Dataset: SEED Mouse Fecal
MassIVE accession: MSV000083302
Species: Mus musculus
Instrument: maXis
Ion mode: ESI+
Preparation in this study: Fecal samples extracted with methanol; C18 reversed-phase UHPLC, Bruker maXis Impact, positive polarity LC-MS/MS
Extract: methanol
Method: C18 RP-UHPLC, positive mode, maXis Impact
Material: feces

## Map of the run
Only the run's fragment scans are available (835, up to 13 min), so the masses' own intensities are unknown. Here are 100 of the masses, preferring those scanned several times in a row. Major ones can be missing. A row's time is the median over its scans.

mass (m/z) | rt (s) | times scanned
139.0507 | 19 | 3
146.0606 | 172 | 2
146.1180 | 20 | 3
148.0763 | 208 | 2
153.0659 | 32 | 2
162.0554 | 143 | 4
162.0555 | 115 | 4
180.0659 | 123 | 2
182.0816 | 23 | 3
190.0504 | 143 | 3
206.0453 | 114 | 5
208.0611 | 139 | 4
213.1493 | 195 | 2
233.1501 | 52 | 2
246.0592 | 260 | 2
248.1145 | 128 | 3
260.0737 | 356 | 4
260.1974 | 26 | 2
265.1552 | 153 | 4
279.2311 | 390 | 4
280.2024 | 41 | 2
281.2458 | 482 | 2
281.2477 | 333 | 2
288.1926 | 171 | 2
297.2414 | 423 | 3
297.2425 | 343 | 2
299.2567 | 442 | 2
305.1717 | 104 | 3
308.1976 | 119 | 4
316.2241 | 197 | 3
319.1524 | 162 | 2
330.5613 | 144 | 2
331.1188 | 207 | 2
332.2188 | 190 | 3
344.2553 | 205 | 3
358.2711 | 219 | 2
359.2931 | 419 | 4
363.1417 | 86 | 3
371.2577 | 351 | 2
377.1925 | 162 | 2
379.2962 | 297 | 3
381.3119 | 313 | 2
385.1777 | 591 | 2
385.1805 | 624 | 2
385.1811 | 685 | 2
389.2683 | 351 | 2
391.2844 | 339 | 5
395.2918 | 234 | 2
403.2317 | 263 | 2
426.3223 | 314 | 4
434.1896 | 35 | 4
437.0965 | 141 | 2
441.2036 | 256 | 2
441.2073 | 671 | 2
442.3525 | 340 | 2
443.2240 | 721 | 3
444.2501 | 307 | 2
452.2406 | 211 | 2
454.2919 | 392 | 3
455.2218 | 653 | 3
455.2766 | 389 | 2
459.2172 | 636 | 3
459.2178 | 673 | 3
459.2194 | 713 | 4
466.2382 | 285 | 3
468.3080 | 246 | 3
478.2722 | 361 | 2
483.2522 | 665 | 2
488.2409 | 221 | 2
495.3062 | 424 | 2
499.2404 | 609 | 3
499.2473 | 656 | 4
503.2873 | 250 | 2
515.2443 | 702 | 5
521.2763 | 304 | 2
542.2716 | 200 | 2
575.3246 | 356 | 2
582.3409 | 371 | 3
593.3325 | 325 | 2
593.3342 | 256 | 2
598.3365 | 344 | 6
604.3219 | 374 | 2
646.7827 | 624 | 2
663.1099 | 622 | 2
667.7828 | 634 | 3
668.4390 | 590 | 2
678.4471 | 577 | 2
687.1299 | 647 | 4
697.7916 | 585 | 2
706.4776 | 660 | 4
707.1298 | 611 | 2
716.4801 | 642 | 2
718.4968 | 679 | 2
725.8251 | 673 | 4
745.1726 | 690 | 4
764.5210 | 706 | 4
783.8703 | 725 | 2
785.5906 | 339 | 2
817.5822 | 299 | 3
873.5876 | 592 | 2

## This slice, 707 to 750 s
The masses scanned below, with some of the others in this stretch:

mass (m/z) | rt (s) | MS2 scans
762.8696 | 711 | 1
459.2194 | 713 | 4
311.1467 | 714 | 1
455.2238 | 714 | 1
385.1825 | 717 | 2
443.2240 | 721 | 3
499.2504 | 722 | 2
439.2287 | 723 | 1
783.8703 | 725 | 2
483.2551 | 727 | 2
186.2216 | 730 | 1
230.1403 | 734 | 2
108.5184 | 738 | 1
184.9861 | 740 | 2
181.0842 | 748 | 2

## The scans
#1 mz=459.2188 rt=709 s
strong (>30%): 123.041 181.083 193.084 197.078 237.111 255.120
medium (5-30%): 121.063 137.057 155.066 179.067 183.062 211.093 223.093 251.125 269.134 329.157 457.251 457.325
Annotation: Reads as magnesium adduct ion (MgC16H38N3O8Cl+). This scan alone may not settle the call. Estimated probability 0.79.

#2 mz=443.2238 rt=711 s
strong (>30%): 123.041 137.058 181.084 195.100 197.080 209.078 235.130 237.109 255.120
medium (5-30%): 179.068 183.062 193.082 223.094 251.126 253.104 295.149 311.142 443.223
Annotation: Ion formula probably C20H36NaO9+. Another ion of the same compound would help confirm this. Estimated probability 0.56.
Peaks:
- 123.041: C5H8NaO2+
- 137.058: C6H10NaO2+
- 179.068: C8H12NaO3+
- 183.062: C7H12NaO4+
- 193.082: C9H14NaO3+
- 209.078: C9H14NaO4+
- 223.094: C10H16NaO4+
- 235.130: C12H20NaO3+
- 237.109: C11H18NaO4+
- 251.126: C12H20NaO4+
- 253.104: C11H18NaO5+
- 255.120: C11H20NaO5+
- 295.149: C14H24NaO5+
- 443.223: C20H36NaO9+ (precursor)

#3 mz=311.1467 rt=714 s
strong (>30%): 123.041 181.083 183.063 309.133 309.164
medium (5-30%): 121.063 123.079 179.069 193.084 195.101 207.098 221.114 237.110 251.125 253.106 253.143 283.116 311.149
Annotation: Ion formula probably C14H24NaO6+. The call may need more than this one scan. Estimated probability 0.53.
Peaks:
- 121.063: C6H10NaO+
- 123.041: C5H8NaO2+
- 179.069: C8H12NaO3+
- 181.083: C8H14NaO3+
- 183.063: C7H12NaO4+
- 193.084: C9H14NaO3+
- 207.098: C10H16NaO3+
- 221.114: C11H18NaO3+ (loss of C3H6O3)
- 251.125: C12H20NaO4+ (loss of C2H4O2)
- 283.116: C12H20NaO6+ (loss of C2H4)
- 311.149: C14H24NaO6+ (precursor)

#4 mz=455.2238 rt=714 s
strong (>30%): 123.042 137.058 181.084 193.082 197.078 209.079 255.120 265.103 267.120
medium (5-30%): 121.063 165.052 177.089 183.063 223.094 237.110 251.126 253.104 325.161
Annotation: Ion C21H36NaO9+, likely [M+Na]+ of C21H36O9; structure open. This scan alone may not settle the call. Estimated probability 0.75.
Peaks:
- 123.042: C5H8NaO2+
- 137.058: C6H10NaO2+
- 165.052: C7H10NaO3+
- 181.084: C8H14NaO3+
- 183.063: C7H12NaO4+
- 193.082: C9H14NaO3+
- 197.078: C8H14NaO4+
- 223.094: C10H16NaO4+
- 253.104: C11H18NaO5+
- 265.103: C12H18NaO5+

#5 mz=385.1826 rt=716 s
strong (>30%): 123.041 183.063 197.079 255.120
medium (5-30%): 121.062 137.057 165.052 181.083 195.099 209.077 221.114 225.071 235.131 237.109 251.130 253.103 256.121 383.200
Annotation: Ion formula probably C17H30NaO8+. Estimated probability 0.60.
Peaks:
- 121.062: C6H10NaO+
- 123.041: C5H8NaO2+
- 137.057: C6H10NaO2+
- 165.052: C7H10NaO3+
- 181.083: C8H14NaO3+
- 183.063: C7H12NaO4+
- 195.099: C9H16NaO3+
- 209.077: C9H14NaO4+
- 221.114: C11H18NaO3+
- 225.071: C9H14NaO5+
- 237.109: C11H18NaO4+
- 251.130: C14H19O4+
- 253.103: C11H18NaO5+

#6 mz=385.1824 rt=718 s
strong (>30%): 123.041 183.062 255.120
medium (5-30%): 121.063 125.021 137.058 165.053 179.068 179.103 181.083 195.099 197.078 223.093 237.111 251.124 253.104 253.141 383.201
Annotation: Ion formula probably C17H30NaO8+. Estimated probability 0.60.
Peaks:
- 121.063: C6H10NaO+
- 123.041: C5H8NaO2+
- 125.021: C4H6NaO3+
- 137.058: C6H10NaO2+
- 179.068: C8H12NaO3+
- 179.103: C9H16NaO2+
- 181.083: C8H14NaO3+
- 183.062: C7H12NaO4+
- 195.099: C9H16NaO3+
- 197.078: C8H14NaO4+
- 223.093: C10H16NaO4+
- 237.111: C11H18NaO4+
- 251.124: C12H20NaO4+
- 253.104: C11H18NaO5+
- 253.141: C12H22NaO4+
- 255.120: C11H20NaO5+

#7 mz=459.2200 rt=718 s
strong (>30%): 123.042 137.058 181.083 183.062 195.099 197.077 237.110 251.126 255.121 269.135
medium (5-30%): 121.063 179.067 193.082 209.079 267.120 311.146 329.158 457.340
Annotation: Formula candidates: C20H36NaO10+ 0.12.

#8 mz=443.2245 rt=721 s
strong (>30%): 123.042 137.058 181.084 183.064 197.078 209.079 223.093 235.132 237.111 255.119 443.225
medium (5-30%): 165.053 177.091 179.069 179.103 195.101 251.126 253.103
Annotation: Ion formula probably C20H36NaO9+. Another ion of the same compound would help confirm this. Estimated probability 0.71.
Peaks:
- 137.058: C6H10NaO2+
- 165.053: C7H10NaO3+
- 179.103: C9H16NaO2+
- 181.084: C8H14NaO3+
- 197.078: C8H14NaO4+
- 209.079: C9H14NaO4+
- 223.093: C10H16NaO4+
- 251.126: C12H20NaO4+
- 253.103: C11H18NaO5+
- 255.119: C11H20NaO5+
- 443.225: C20H36NaO9+ (precursor)

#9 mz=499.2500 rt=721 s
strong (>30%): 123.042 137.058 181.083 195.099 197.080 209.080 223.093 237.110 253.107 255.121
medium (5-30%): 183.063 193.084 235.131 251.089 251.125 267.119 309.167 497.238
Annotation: Ion formula probably C23H40NaO10+. This scan alone may not settle the call. Estimated probability 0.72.
Peaks:
- 123.042: C5H8NaO2+
- 137.058: C6H10NaO2+
- 181.083: C8H14NaO3+
- 183.063: C7H12NaO4+
- 193.084: C9H14NaO3+
- 195.099: C9H16NaO3+
- 223.093: C10H16NaO4+
- 251.125: C12H20NaO4+

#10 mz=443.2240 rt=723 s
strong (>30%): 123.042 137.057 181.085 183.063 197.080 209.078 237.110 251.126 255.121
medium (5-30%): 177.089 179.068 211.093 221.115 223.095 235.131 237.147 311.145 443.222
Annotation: Ion formula probably C20H36NaO9+. Another ion of the same compound would help confirm this. Estimated probability 0.72.
Peaks:
- 123.042: C5H8NaO2+
- 137.057: C6H10NaO2+
- 177.089: C9H14NaO2+
- 179.068: C8H12NaO3+
- 183.063: C7H12NaO4+
- 209.078: C9H14NaO4+
- 211.093: C9H16NaO4+
- 221.115: C11H18NaO3+
- 251.126: C12H20NaO4+
- 311.145: C14H24NaO6+
- 443.222: C20H36NaO9+ (precursor)

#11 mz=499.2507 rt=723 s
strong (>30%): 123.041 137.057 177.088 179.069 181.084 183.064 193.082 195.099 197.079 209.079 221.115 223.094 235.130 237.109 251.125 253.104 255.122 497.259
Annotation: Ion formula probably C23H40NaO10+. This scan alone may not settle the call. Estimated probability 0.70.
Peaks:
- 123.041: C5H8NaO2+
- 137.057: C6H10NaO2+
- 177.088: C9H14NaO2+
- 181.084: C8H14NaO3+
- 193.082: C9H14NaO3+
- 195.099: C9H16NaO3+
- 223.094: C10H16NaO4+
- 235.130: C12H20NaO3+
- 237.109: C11H18NaO4+
- 251.125: C12H20NaO4+

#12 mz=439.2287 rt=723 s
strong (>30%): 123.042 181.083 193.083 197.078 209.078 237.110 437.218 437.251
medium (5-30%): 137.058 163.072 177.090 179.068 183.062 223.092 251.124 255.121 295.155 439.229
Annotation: Formula candidates: C21H36NaO8+ 0.10.

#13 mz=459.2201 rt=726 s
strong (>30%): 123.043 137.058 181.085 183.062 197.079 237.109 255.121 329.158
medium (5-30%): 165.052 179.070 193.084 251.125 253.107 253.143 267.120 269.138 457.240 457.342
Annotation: Formula candidates: C20H36NaO10+ 0.12.

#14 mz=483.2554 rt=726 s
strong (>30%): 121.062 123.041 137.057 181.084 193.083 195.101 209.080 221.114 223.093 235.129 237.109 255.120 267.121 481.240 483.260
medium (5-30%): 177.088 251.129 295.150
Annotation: Formula candidates: C23H40NaO9+ 0.14.

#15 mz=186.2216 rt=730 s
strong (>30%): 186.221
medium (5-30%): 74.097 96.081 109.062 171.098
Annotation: Composition C12H28N+; not identified further.

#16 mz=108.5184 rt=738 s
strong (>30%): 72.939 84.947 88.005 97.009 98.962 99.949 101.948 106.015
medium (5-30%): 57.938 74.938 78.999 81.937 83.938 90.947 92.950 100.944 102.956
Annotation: Likely inorganic or metal-containing ion. Estimated probability 0.80.

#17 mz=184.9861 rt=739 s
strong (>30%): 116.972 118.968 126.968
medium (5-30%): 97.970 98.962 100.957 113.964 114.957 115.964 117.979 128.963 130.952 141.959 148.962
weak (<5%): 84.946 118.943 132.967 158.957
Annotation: Likely inorganic or metal-containing ion. Estimated probability 0.80.

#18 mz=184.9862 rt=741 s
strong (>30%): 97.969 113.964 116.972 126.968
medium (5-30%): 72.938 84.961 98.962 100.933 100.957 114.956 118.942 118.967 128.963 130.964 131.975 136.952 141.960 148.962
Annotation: Likely inorganic or metal-containing ion. Estimated probability 0.80.

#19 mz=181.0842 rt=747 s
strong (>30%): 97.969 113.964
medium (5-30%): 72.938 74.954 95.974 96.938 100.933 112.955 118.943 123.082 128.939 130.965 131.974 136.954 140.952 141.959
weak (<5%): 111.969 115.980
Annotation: Likely inorganic or metal-containing ion. Estimated probability 0.80.

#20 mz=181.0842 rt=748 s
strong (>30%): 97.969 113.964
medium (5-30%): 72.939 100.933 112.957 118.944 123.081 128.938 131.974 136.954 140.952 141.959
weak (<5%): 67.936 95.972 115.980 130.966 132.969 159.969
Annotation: Likely inorganic or metal-containing ion. Estimated probability 0.80.

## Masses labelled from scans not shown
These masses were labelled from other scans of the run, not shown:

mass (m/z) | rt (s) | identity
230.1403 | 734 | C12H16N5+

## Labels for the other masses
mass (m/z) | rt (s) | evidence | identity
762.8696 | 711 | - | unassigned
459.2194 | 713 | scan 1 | probably a magnesium adduct ion
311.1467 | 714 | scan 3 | tentatively C14H24NaO6+
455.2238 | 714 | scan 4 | probably C21H36O9 [M+Na]+
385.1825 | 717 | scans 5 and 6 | tentatively C17H30NaO8+
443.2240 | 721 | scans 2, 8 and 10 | tentatively C20H36NaO9+
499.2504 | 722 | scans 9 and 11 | tentatively C23H40NaO10+
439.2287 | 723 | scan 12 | unassigned
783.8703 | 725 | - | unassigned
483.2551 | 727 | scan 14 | unassigned
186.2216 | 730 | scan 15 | probably C12H28N+
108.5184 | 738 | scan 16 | probably an inorganic or metal-containing ion
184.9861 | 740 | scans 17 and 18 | probably an inorganic or metal-containing ion
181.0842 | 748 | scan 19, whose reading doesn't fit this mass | unassigned